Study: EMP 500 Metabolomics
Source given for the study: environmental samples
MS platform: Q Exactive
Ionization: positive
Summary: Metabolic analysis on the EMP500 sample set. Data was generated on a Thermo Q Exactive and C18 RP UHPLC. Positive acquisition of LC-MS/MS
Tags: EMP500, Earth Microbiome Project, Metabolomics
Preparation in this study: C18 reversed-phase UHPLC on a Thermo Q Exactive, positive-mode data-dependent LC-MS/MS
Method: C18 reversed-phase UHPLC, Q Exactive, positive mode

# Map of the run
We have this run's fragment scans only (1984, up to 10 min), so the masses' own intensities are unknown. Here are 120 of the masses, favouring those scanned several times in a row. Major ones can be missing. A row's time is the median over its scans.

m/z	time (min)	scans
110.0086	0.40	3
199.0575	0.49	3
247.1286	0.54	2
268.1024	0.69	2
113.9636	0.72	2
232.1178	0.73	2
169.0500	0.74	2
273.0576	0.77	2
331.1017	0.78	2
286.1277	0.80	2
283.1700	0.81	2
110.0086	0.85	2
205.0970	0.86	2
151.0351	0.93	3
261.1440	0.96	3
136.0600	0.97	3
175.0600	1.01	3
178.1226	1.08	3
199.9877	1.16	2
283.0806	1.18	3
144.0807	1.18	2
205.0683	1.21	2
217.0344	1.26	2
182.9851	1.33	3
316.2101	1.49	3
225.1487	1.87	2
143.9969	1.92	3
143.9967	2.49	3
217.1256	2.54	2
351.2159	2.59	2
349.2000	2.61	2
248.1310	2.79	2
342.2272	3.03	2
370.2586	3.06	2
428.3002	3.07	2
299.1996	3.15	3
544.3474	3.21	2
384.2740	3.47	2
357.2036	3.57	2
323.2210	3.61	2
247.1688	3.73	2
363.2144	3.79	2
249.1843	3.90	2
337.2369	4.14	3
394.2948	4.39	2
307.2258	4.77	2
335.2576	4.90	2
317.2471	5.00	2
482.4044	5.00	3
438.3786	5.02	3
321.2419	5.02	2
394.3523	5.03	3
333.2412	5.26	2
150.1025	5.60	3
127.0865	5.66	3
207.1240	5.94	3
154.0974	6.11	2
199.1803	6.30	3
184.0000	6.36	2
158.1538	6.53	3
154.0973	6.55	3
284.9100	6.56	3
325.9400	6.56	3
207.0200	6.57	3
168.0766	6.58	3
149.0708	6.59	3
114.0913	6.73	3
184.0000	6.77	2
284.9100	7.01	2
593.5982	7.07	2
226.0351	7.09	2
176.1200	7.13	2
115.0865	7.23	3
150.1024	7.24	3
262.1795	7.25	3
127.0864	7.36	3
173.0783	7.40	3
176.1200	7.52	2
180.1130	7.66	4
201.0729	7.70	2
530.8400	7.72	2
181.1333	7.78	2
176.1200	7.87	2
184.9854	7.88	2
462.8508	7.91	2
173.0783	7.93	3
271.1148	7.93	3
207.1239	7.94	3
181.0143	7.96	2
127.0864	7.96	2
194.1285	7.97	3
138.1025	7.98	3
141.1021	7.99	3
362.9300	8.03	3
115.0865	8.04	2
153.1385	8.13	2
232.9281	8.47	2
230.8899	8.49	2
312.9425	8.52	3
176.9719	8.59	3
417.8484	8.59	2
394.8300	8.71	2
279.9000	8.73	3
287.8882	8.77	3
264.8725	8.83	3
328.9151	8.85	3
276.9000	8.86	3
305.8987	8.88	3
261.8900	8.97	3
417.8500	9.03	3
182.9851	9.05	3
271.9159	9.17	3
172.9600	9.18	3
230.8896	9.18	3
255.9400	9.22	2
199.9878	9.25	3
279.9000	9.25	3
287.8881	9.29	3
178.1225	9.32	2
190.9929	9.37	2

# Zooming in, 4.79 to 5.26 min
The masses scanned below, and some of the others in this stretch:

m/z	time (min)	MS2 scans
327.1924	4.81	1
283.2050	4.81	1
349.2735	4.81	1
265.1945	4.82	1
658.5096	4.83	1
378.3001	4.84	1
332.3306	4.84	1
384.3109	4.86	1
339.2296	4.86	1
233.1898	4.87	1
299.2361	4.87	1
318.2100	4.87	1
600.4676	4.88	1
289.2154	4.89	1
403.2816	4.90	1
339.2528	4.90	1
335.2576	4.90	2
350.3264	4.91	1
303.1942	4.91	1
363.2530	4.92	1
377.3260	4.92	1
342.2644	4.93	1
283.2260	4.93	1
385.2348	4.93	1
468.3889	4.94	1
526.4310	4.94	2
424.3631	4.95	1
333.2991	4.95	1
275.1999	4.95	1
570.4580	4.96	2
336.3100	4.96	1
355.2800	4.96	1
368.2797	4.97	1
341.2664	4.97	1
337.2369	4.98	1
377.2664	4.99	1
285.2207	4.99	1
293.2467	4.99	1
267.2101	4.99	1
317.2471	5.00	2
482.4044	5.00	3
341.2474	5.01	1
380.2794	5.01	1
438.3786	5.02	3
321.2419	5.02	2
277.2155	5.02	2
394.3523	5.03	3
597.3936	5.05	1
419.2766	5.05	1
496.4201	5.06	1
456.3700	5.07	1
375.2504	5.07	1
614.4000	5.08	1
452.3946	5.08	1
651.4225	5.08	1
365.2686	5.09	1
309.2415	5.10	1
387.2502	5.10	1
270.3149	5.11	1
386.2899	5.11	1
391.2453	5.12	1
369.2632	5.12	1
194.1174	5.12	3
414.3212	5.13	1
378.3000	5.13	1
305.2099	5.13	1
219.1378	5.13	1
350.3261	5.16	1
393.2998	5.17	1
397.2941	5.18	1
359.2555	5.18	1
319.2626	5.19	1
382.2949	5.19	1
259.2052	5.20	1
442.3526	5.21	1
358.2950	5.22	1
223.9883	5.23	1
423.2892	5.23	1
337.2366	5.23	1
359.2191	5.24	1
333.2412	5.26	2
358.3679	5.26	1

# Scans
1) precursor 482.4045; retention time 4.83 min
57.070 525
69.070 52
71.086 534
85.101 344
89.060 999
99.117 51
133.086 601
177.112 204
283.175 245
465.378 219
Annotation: C25H56NO7+; most likely C25H52O7 as [M+NH4]+. No structure assigned. Confidence 1.00. Class: Organooxygen compounds.
Peak assignments:
465.378 = C25H53O7+ (NH3 lost)
283.175 = C12H27O7+ (C13H29N lost)
99.117 = C7H15+
85.101 = C6H13+
71.086 = C5H11+
69.070 = C5H9+
57.070 = C4H9+

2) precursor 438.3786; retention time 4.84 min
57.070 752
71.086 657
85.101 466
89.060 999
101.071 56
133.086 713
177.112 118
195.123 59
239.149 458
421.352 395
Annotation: C23H52NO6+; most likely C23H48O6 as [M+NH4]+. No structure assigned. Confidence 0.99. Class: Organooxygen compounds.
Peak assignments:
421.352 = C23H49O6+ (NH3 lost)
239.149 = C10H23O6+ (C13H29N lost)
195.123 = C8H19O5+
85.101 = C6H13+
71.086 = C5H11+
57.070 = C4H9+

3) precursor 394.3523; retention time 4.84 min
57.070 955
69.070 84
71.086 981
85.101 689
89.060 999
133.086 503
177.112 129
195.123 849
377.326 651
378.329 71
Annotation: C21H48NO5+; most likely C21H44O5 as [M+NH4]+. No structure assigned. Confidence 0.98.
Peak assignments:
377.326 = C21H45O5+ (NH3 lost)
195.123 = C8H19O5+ (C13H29N lost)
85.101 = C6H13+
71.086 = C5H11+
69.070 = C5H9+
57.070 = C4H9+

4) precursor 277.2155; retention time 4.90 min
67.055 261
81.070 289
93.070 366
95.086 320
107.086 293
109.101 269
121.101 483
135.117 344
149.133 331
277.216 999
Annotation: Ion formula C18H29O2+; adduct and structure open. Confidence 1.00.
Peak assignments:
277.216 = precursor
149.133 = C11H17+ (C7H12O2 lost)
135.117 = C10H15+ (C8H14O2 lost)
121.101 = C9H13+ (C9H16O2 lost)
109.101 = C8H13+ (C10H16O2 lost)
107.086 = C8H11+ (C10H18O2 lost)
95.086 = C7H11+ (C11H18O2 lost)
93.070 = C7H9+ (C11H20O2 lost)
81.070 = C6H9+ (C12H20O2 lost)
67.055 = C5H7+

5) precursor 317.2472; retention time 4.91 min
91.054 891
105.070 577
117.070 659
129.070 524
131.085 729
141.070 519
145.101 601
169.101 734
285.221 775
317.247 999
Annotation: Ion formula C21H33O2+; adduct and structure open. Confidence 1.00.
Peak assignments:
317.247 = precursor
285.221 = C20H29O+ (CH4O lost)
169.101 = C13H13+
145.101 = C11H13+ (C10H20O2 lost)
141.070 = C11H9+
131.085 = C10H11+ (C11H22O2 lost)
129.070 = C10H9+ (C11H24O2 lost)
117.070 = C9H9+
105.070 = C8H9+
91.054 = C7H7+

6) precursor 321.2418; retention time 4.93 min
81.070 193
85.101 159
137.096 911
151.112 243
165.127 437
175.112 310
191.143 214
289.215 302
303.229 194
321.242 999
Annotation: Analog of FA 18:4 ethyl ester; mass difference +15.9949, +O. That gives C20H32O3 ([M+H]+). The link is tentative.
Peak assignments:
321.242 = precursor
191.143 = C13H19O+ (C7H14O2 lost)
175.112 = C12H15O+ (C8H18O2 lost)
165.127 = C11H17O+ (C9H16O2 lost)
151.112 = C10H15O+ (C10H18O2 lost)
137.096 = C9H13O+ (C11H20O2 lost)
81.070 = C6H9+

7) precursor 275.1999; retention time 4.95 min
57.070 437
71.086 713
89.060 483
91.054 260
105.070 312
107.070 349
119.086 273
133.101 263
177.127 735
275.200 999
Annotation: Ion formula C18H27O2+; adduct and structure open. Confidence 0.99.
Peak assignments:
275.200 = precursor
177.127 = C12H17O+ (C6H10O lost)
133.101 = C10H13+ (C8H14O2 lost)
119.086 = C9H11+ (C9H16O2 lost)
105.070 = C8H9+ (C10H18O2 lost)
91.054 = C7H7+ (C11H20O2 lost)
71.086 = C5H11+
57.070 = C4H9+

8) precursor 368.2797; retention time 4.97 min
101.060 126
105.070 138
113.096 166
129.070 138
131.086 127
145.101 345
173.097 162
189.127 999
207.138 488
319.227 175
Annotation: Tentative composition C21H38NO4+. Confidence 0.83.
Peak assignments:
319.227 = C20H31O3+
207.138 = C13H19O2+ (C8H19NO2 lost)
189.127 = C13H17O+
173.097 = C12H13O+
145.101 = C11H13+
131.086 = C10H11+
129.070 = C10H9+
113.096 = C7H13O+
105.070 = C8H9+
101.060 = C5H9O2+

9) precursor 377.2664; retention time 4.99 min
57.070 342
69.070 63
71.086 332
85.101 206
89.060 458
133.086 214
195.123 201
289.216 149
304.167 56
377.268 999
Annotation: Tentative composition C23H37O4+. A better scan would help confirm this. Confidence 0.66.
Peak assignments:
377.268 = precursor
289.216 = C19H29O2+ (C4H8O2 lost)
85.101 = C6H13+
71.086 = C5H11+
69.070 = C5H9+
57.070 = C4H9+

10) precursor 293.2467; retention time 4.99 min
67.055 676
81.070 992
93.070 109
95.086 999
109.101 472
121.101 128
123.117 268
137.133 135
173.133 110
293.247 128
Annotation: A weak lead: FA 18:3 methyl ester, C19H32O2, [M+H]+. Confidence 0.59.
Peak assignments:
293.247 = precursor
137.133 = C10H17+ (C9H16O2 lost)
123.117 = C9H15+ (C10H18O2 lost)
121.101 = C9H13+ (C10H20O2 lost)
109.101 = C8H13+ (C11H20O2 lost)
95.086 = C7H11+ (C12H22O2 lost)
93.070 = C7H9+
81.070 = C6H9+
67.055 = C5H7+

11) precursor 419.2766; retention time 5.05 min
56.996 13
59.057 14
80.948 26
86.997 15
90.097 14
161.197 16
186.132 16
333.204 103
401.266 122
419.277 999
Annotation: Tentative composition C23H40NaO5+. Confidence 0.85.
Peak assignments:
419.277 = precursor
401.266 = C23H38NaO4+ (H2O lost)
333.204 = C18H30NaO4+ (C5H10O lost)
56.996 = C2HO2+

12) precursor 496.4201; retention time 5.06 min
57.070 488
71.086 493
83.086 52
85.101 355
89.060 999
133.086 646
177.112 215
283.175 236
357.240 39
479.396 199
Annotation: [M+NH4]+ of C26H54O7; a weak lead is 3,6,9,12,15,18-Hexaoxadotriacontan-1-ol, CCCCCCCCCCCCCCOCCOCCOCCOCCOCCOCCO or something close to it. Confidence 0.58. Class: Organooxygen compounds.
Peak assignments:
479.396 = C26H55O7+ (NH3 lost)
283.175 = C12H27O7+
85.101 = C6H13+
83.086 = C6H11+
71.086 = C5H11+
57.070 = C4H9+

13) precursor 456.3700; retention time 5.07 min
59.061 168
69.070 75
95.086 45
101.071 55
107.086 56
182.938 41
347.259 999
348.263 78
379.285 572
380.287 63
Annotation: Fragments with one fitting formula: 107.086 C8H11+, 101.071 C4H9N2O+, 69.070 C5H9+, 59.061 C2H7N2+.

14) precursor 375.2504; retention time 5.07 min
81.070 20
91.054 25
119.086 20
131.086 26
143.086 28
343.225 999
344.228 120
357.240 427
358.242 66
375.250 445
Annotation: C21H36NaO4+; most likely C21H36O4 as [M+Na]+. No structure assigned. Confidence 0.96.
Peak assignments:
375.250 = precursor
357.240 = C21H34NaO3+ (H2O lost)
343.225 = C20H32NaO3+ (CH4O lost)

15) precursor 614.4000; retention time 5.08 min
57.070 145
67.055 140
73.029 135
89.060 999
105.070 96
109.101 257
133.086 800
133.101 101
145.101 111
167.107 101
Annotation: Fragments with one fitting formula: 145.101 C11H13+, 133.101 C10H13+, 133.086 C6H13O3+, 109.101 C8H13+, 105.070 C8H9+, 89.060 C4H9O2+, 73.029 C3H5O2+, 67.055 C5H7+, 57.070 C4H9+. Often a marker: 133.086 (polyethylene glycol unit), 89.060 (polyethylene glycol unit); isomers are possible. Candidate ion formulas, none certain: C31H56N3O9+, score 0.13; C29H61NO10P+, score 0.12.

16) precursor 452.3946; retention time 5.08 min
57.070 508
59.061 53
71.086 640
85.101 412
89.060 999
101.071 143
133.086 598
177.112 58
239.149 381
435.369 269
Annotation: [M+NH4]+ of C24H50O6; a weak lead is CCCCCCCCCCCCCCOCCOCCOCCOCCOCCO or something close to it. Confidence 0.54. Class: Organooxygen compounds.
Peak assignments:
435.369 = C24H51O6+ (NH3 lost)
239.149 = C10H23O6+
85.101 = C6H13+
71.086 = C5H11+
57.070 = C4H9+

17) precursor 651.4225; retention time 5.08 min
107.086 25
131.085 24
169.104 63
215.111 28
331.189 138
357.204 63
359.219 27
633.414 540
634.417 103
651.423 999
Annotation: Tentative composition C38H60NaO7+. Confidence 0.58.
Peak assignments:
651.423 = precursor
633.414 = C38H58NaO6+ (H2O lost)
359.219 = C20H32NaO4+
131.085 = C10H11+
107.086 = C8H11+
Structure candidates for C38H60O7 [M+Na]+, most likely first:
CC(C)=CCCC(C=CC=C(COCC(O)CO)C1CCC2(C(CCCO)C(=C(C)C=O)CCC2(C)O)C1O)=C1CCCCC1 (14%)
C=CC=CCCC1CCCC2OC3CC4OC5CC(C)C(CCC=C(C)C(C)=CCO)OC5(C)CC(O)C4OC3(C)CCC2O1 (5%)
other (81%)

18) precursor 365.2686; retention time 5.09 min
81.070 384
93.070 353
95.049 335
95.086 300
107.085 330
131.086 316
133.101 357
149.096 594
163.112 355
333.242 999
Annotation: C22H37O4+; most likely C22H36O4 as [M+H]+. No structure assigned. Confidence 0.84.
Peak assignments:
333.242 = C21H33O3+ (CH4O lost)
163.112 = C11H15O+
149.096 = C10H13O+
133.101 = C10H13+
131.086 = C10H11+
107.085 = C8H11+
95.086 = C7H11+
95.049 = C6H7O+
93.070 = C7H9+
81.070 = C6H9+
Structure candidates for C22H36O4 [M+H]+, most likely first:
methyl 18-methoxy-11-oxoicosa-12,14,16-trienoate, CCC(C=CC=CC=CC(=O)CCCCCCCCCC(=O)OC)OC (7%)
CCCCC(C)(O)CC=CC1C=CC(=O)C1CCCCCCC(=O)OC (5%)
CCCCCC(O)CC=CC=CC=CC=CC(CCCC(=O)OC)OC (4%)
methyl 17-methoxy-10-oxoicosa-11,13,15-trienoate, CCCC(C=CC=CC=CC(=O)CCCCCCCCC(=O)OC)OC (3%)
other (81%)

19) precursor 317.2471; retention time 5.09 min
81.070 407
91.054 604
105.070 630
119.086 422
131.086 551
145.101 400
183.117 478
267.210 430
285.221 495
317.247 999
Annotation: Ion formula C21H33O2+; adduct and structure open. Confidence 1.00.
Peak assignments:
317.247 = precursor
285.221 = C20H29O+ (CH4O lost)
267.210 = C20H27+
145.101 = C11H13+ (C10H20O2 lost)
131.086 = C10H11+ (C11H22O2 lost)
119.086 = C9H11+ (C12H22O2 lost)
105.070 = C8H9+
91.054 = C7H7+
81.070 = C6H9+

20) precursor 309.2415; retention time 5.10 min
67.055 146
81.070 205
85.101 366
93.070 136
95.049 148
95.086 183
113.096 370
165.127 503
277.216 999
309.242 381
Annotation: Ion formula C19H33O3+; adduct and structure open. Confidence 1.00. Class: Fatty Acyls.
Peak assignments:
309.242 = precursor
277.216 = C18H29O2+ (CH4O lost)
165.127 = C11H17O+ (C8H16O2 lost)
113.096 = C7H13O+ (C12H20O2 lost)
95.086 = C7H11+
95.049 = C6H7O+
93.070 = C7H9+
85.101 = C6H13+
81.070 = C6H9+
67.055 = C5H7+

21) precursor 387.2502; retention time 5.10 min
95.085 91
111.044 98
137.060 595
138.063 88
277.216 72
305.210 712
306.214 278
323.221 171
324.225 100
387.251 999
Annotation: Comes out with scan 18, and the two masses fit one molecule, C22H36O4, as [M+H]+ there and [M+Na]+ here. That would make the ion C22H36NaO4+.
Peak assignments:
387.251 = precursor
305.210 = C19H29O3+ (C3H7NaO lost)
277.216 = C18H29O2+ (C4H7NaO2 lost)
137.060 = C8H9O2+
111.044 = C6H7O2+
95.085 = C7H11+

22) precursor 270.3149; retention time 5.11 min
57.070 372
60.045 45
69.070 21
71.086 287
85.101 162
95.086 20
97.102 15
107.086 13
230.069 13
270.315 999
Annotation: Ion formula C18H40N+; adduct and structure open. Confidence 1.00. Class: Organonitrogen compounds.
Peak assignments:
270.315 = precursor
97.102 = C7H13+
85.101 = C6H13+ (C12H27N lost)
71.086 = C5H11+ (C13H29N lost)
69.070 = C5H9+
57.070 = C4H9+

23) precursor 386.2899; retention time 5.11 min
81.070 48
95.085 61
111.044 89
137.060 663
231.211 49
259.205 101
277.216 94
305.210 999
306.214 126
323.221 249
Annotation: Tentative composition C21H40NO5+. Confidence 0.64.
Peak assignments:
323.221 = C19H31O4+
305.210 = C19H29O3+
277.216 = C18H29O2+
259.205 = C18H27O+
137.060 = C8H9O2+
111.044 = C6H7O2+
95.085 = C7H11+
81.070 = C6H9+
Structure candidates for C21H36O5 [M+NH4]+, most likely first:
CCOC1(CCCCCCCCCCCCC(=O)O)OC(=O)C(C)=C1C (15%)
COC(=O)CCCCCCCCCCCCC1(OC)OC(=O)C(C)=C1C (in silico) (9%)
CCOC(=O)CCCCCCCCCCCCC1(O)OC(=O)C(C)=C1C (5%)
other (71%)

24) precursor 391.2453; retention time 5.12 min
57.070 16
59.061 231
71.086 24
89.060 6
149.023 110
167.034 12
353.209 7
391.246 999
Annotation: Ion formula C23H35O5+; adduct and structure open. A better scan would help confirm this.

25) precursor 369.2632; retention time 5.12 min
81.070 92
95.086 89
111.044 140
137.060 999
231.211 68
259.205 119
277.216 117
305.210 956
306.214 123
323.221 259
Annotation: C21H37O5+; most likely C21H36O5 as [M+H]+. No structure assigned. Confidence 0.94.
Peak assignments:
323.221 = C19H31O4+ (C2H6O lost)
305.210 = C19H29O3+
277.216 = C18H29O2+ (C3H8O3 lost)
259.205 = C18H27O+
231.211 = C17H27+ (C4H10O5 lost)
137.060 = C8H9O2+
111.044 = C6H7O2+
95.086 = C7H11+
81.070 = C6H9+

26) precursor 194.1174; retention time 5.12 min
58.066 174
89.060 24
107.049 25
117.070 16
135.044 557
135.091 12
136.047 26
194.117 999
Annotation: C11H16NO2+; most likely C11H16NO2 as [M]+. No structure assigned. Confidence 0.88.
Peak assignments:
194.117 = precursor
135.044 = C8H7O2+ (C3H9N lost)
107.049 = C7H7O+ (C4H9NO lost)
58.066 = C3H8N+ (C8H8O2 lost)
Structure candidates for C11H16NO2 [M]+, most likely first:
(4-carboxyphenyl)methyl-trimethylazanium, C[N+](C)(C)Cc1ccc(C(=O)O)cc1 (57%)
(3-carboxyphenyl)methyl-trimethylazanium, C[N+](C)(C)Cc1cccc(C(=O)O)c1 (6%)
other (37%)

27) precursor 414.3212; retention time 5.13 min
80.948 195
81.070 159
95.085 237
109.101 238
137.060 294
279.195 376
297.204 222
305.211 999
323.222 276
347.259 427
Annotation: Tentative composition C23H44NO5+.

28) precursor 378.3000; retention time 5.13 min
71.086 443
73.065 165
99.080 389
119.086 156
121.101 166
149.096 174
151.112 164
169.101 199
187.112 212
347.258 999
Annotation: Tentative composition C23H40NO3+. A better scan would help confirm this. Confidence 0.80.
Peak assignments:
347.258 = C22H35O3+ (CH5N lost)
187.112 = C13H15O+
169.101 = C13H13+
151.112 = C10H15O+
149.096 = C10H13O+
121.101 = C9H13+
119.086 = C9H11+
99.080 = C6H11O+
73.065 = C4H9O+
71.086 = C5H11+

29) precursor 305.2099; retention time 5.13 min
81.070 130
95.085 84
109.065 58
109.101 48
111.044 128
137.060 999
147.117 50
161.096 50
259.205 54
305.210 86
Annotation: Ion formula C19H29O3+; adduct and structure open. Confidence 0.98.
Peak assignments:
305.210 = precursor
259.205 = C18H27O+ (CH2O2 lost)
161.096 = C11H13O+ (C8H16O2 lost)
147.117 = C11H15+ (C8H14O3 lost)
137.060 = C8H9O2+ (C11H20O lost)
111.044 = C6H7O2+ (C13H22O lost)
109.101 = C8H13+ (C11H16O3 lost)
109.065 = C7H9O+ (C12H20O2 lost)
95.085 = C7H11+
81.070 = C6H9+

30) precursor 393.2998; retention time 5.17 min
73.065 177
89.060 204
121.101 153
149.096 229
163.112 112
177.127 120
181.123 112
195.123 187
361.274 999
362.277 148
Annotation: Ion formula C24H41O4+; adduct and structure open. A better scan would help confirm this. Confidence 0.94.
Peak assignments:
361.274 = C23H37O3+ (CH4O lost)
181.123 = C11H17O2+
177.127 = C12H17O+
163.112 = C11H15O+
149.096 = C10H13O+
121.101 = C9H13+
73.065 = C4H9O+

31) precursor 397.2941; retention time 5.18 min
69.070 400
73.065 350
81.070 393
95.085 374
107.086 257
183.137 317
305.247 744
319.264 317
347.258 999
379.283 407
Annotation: Ion formula C23H41O5+; adduct and structure open. A better scan would help confirm this. Confidence 0.97.
Peak assignments:
379.283 = C23H39O4+ (H2O lost)
347.258 = C22H35O3+
319.264 = C21H35O2+ (C2H6O3 lost)
305.247 = C20H33O2+ (C3H8O3 lost)
183.137 = C11H19O2+
107.086 = C8H11+
95.085 = C7H11+
81.070 = C6H9+
73.065 = C4H9O+
69.070 = C5H9+

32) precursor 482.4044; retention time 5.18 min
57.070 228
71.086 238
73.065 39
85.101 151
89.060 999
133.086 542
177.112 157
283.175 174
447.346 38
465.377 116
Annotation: C25H56NO7+; most likely C25H52O7 as [M+NH4]+. No structure assigned. Confidence 1.00. Class: Organooxygen compounds.
Peak assignments:
465.377 = C25H53O7+ (NH3 lost)
283.175 = C12H27O7+ (C13H29N lost)
85.101 = C6H13+
71.086 = C5H11+
57.070 = C4H9+

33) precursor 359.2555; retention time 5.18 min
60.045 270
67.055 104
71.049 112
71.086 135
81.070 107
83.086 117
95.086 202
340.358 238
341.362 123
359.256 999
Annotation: Tentative composition C23H35O3+. A better scan would help confirm this. Confidence 0.86.
Peak assignments:
359.256 = precursor
95.086 = C7H11+
83.086 = C6H11+
81.070 = C6H9+
71.086 = C5H11+
71.049 = C4H7O+
67.055 = C5H7+

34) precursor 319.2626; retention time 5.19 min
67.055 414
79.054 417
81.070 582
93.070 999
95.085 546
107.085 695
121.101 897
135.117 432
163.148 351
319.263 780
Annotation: Ion formula C21H35O2+; adduct and structure open. Confidence 1.00.
Peak assignments:
319.263 = precursor
163.148 = C12H19+ (C9H16O2 lost)
135.117 = C10H15+ (C11H20O2 lost)
121.101 = C9H13+ (C12H22O2 lost)
107.085 = C8H11+
95.085 = C7H11+
93.070 = C7H9+
81.070 = C6H9+
79.054 = C6H7+
67.055 = C5H7+

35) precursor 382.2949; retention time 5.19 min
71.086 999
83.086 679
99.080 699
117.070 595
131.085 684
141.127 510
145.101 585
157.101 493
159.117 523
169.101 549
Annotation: Tentative composition C22H40NO4+. Confidence 0.83.
Peak assignments:
169.101 = C13H13+
159.117 = C12H15+
157.101 = C12H13+
145.101 = C11H13+
141.127 = C9H17O+
131.085 = C10H11+
117.070 = C9H9+
99.080 = C6H11O+
83.086 = C6H11+
71.086 = C5H11+

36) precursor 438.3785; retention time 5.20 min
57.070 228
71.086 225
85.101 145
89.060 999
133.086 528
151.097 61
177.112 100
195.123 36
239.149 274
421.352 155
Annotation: C23H52NO6+; most likely C23H48O6 as [M+NH4]+. No structure assigned. Confidence 0.99.
Peak assignments:
421.352 = C23H49O6+ (NH3 lost)
239.149 = C10H23O6+ (C13H29N lost)
151.097 = C6H15O4+
85.101 = C6H13+
71.086 = C5H11+
57.070 = C4H9+

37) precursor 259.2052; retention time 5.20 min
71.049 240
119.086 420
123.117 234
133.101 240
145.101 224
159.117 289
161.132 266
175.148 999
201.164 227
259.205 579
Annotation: Ion formula C18H27O+; adduct and structure open. Confidence 1.00.
Peak assignments:
259.205 = precursor
201.164 = C15H21+ (C3H6O lost)
175.148 = C13H19+ (C5H8O lost)
161.132 = C12H17+ (C6H10O lost)
159.117 = C12H15+ (C6H12O lost)
145.101 = C11H13+ (C7H14O lost)
133.101 = C10H13+ (C8H14O lost)
123.117 = C9H15+ (C9H12O lost)
119.086 = C9H11+ (C9H16O lost)
71.049 = C4H7O+ (C14H20 lost)

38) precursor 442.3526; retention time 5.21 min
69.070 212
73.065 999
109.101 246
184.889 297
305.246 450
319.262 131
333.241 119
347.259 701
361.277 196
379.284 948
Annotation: Tentative composition C25H48NO5+. Confidence 0.66.
Peak assignments:
379.284 = C23H39O4+
347.259 = C22H35O3+
109.101 = C8H13+
73.065 = C4H9O+
69.070 = C5H9+

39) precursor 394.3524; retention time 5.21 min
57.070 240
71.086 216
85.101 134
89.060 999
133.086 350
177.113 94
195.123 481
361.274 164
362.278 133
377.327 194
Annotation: C21H48NO5+; most likely C21H44O5 as [M+NH4]+. No structure assigned. Confidence 0.97. Class: Organooxygen compounds.
Peak assignments:
377.327 = C21H45O5+ (NH3 lost)
195.123 = C8H19O5+ (C13H29N lost)
85.101 = C6H13+
71.086 = C5H11+
57.070 = C4H9+

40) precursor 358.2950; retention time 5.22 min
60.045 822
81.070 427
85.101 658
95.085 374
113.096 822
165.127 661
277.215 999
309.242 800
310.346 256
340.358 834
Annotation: Tentative composition C20H40NO4+. Confidence 0.81.
Peak assignments:
309.242 = C19H33O3+
277.215 = C18H29O2+
165.127 = C11H17O+
113.096 = C7H13O+
95.085 = C7H11+
85.101 = C6H13+
81.070 = C6H9+

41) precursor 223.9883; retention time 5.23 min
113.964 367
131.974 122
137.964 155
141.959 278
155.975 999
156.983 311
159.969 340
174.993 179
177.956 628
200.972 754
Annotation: Reads as inorganic or metal-containing ion. Confidence 0.80.

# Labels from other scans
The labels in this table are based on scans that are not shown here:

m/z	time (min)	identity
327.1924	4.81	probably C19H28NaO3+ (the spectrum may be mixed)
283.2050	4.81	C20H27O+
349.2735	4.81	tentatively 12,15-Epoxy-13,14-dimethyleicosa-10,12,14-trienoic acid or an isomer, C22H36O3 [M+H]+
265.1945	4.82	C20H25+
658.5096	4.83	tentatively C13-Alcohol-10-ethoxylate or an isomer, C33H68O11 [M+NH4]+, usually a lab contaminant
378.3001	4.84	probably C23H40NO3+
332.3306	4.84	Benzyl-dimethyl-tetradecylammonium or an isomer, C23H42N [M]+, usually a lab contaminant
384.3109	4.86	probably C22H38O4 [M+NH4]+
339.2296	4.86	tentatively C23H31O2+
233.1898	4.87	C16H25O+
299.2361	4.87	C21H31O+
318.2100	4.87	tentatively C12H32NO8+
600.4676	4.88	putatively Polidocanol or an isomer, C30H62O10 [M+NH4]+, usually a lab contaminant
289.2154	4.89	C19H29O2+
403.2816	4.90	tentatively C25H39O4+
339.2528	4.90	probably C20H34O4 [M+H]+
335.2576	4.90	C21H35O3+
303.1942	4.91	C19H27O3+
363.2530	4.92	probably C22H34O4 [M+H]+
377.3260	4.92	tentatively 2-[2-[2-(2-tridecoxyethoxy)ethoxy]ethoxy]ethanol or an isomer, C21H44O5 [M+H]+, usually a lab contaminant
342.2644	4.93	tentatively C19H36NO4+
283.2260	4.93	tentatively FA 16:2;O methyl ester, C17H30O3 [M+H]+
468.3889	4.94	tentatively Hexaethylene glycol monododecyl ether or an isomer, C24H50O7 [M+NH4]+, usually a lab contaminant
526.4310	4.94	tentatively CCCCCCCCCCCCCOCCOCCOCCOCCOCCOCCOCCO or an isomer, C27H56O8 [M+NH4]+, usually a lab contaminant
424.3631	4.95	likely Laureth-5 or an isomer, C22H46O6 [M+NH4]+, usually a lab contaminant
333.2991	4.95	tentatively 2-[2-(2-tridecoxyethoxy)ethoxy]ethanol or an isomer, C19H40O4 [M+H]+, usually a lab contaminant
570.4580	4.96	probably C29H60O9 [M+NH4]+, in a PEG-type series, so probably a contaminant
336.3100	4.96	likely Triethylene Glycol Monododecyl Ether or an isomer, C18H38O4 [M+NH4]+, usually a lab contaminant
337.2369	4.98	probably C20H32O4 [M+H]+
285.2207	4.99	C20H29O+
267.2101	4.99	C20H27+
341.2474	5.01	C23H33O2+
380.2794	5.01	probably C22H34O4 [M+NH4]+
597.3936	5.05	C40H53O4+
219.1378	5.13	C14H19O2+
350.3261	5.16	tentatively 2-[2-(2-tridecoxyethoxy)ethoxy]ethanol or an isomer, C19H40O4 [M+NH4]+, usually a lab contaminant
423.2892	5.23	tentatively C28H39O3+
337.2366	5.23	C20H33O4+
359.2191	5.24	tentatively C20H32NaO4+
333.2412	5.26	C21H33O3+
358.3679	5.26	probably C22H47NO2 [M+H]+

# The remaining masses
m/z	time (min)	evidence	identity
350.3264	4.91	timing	probably [M+NH4]+ of the molecule that gives 333.2991 (tentatively 2-[2-(2-tridecoxyethoxy)ethoxy]ethanol or an isomer), usually a lab contaminant
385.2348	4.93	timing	probably [M+Na]+ of the molecule that gives 363.2530 (C22H34O4)
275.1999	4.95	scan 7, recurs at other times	C18H27O2+ (perhaps background, or a peak's tail)
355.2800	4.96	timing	probably [M+Na]+ of the molecule that gives 333.2991 (tentatively 2-[2-(2-tridecoxyethoxy)ethoxy]ethanol or an isomer), usually a lab contaminant
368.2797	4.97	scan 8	tentatively C21H38NO4+
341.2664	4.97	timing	probably [M+Na]+ of the molecule that gives 336.3100 (likely Triethylene Glycol Monododecyl Ether or an isomer), usually a lab contaminant
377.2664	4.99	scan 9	tentatively C23H37O4+
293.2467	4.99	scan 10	tentatively FA 18:3 methyl ester, C19H32O2 [M+H]+
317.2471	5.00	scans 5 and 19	C21H33O2+
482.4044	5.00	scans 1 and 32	probably C25H52O7 [M+NH4]+, in a PEG-type series, so probably a contaminant
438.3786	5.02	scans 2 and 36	probably C23H48O6 [M+NH4]+, in a PEG-type series, so probably a contaminant
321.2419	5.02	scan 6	probably C20H32O3 [M+H]+
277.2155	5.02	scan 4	C18H29O2+
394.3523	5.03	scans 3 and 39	probably C21H44O5 [M+NH4]+, in a PEG-type series, so probably a contaminant
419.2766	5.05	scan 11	tentatively C23H40NaO5+
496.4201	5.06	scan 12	tentatively 3,6,9,12,15,18-Hexaoxadotriacontan-1-ol or an isomer, C26H54O7 [M+NH4]+, usually a lab contaminant
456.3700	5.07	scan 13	unknown
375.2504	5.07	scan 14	probably C21H36O4 [M+Na]+
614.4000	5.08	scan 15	unknown
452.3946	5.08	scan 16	tentatively CCCCCCCCCCCCCCOCCOCCOCCOCCOCCO or an isomer, C24H50O6 [M+NH4]+, usually a lab contaminant
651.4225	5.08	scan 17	tentatively C38H60NaO7+
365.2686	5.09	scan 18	probably C22H36O4 [M+H]+
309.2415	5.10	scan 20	C19H33O3+
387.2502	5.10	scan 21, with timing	probably [M+Na]+ of the molecule that gives 365.2686 (C22H36O4)
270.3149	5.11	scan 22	C18H40N+
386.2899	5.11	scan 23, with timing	probably [M+NH4]+ of the molecule that gives 369.2632 (C21H36O5)
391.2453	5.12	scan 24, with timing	probably C23H35O5+, though it may just be [M+Na]+ of the molecule that gives 369.2632 (C21H36O5)
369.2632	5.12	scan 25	probably C21H36O5 [M+H]+
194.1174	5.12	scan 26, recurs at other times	probably C11H16NO2 [M]+ (perhaps background, or a peak's tail)
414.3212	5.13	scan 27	tentatively C23H44NO5+
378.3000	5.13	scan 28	tentatively C23H40NO3+
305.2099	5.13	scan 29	C19H29O3+
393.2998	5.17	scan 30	probably C24H41O4+
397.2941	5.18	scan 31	probably C23H41O5+
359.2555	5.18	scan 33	tentatively C23H35O3+
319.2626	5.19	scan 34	C21H35O2+
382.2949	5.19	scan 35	tentatively C22H40NO4+
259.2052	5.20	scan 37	C18H27O+
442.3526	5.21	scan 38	tentatively C25H48NO5+
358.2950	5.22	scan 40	tentatively C20H40NO4+
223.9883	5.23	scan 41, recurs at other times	probably an inorganic or metal-containing ion (perhaps background, or a peak's tail)

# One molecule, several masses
- At 4.92 min, 2 masses probably come from one molecule, C22H34O4: 363.2530 [M+H]+ and 385.2348 [M+Na]+.
- At 4.95 min, 3 masses probably come from one molecule, tentatively 2-[2-(2-tridecoxyethoxy)ethoxy]ethanol or an isomer (C19H40O4), usually a lab contaminant: 333.2991 [M+H]+, 355.2800 [M+Na]+ and 350.3264 [M+NH4]+.
- At 4.96 min, 2 masses probably come from one molecule, likely Triethylene Glycol Monododecyl Ether or an isomer (C18H38O4), usually a lab contaminant: 336.3100 [M+NH4]+ and 341.2664 [M+Na]+.
- At 5.09 min, 2 masses probably come from one molecule, C22H36O4: 365.2686 [M+H]+ and 387.2502 [M+Na]+.
- At 5.12 min, 2 masses probably come from one molecule, C21H36O5: 369.2632 [M+H]+ and 386.2899 [M+NH4]+.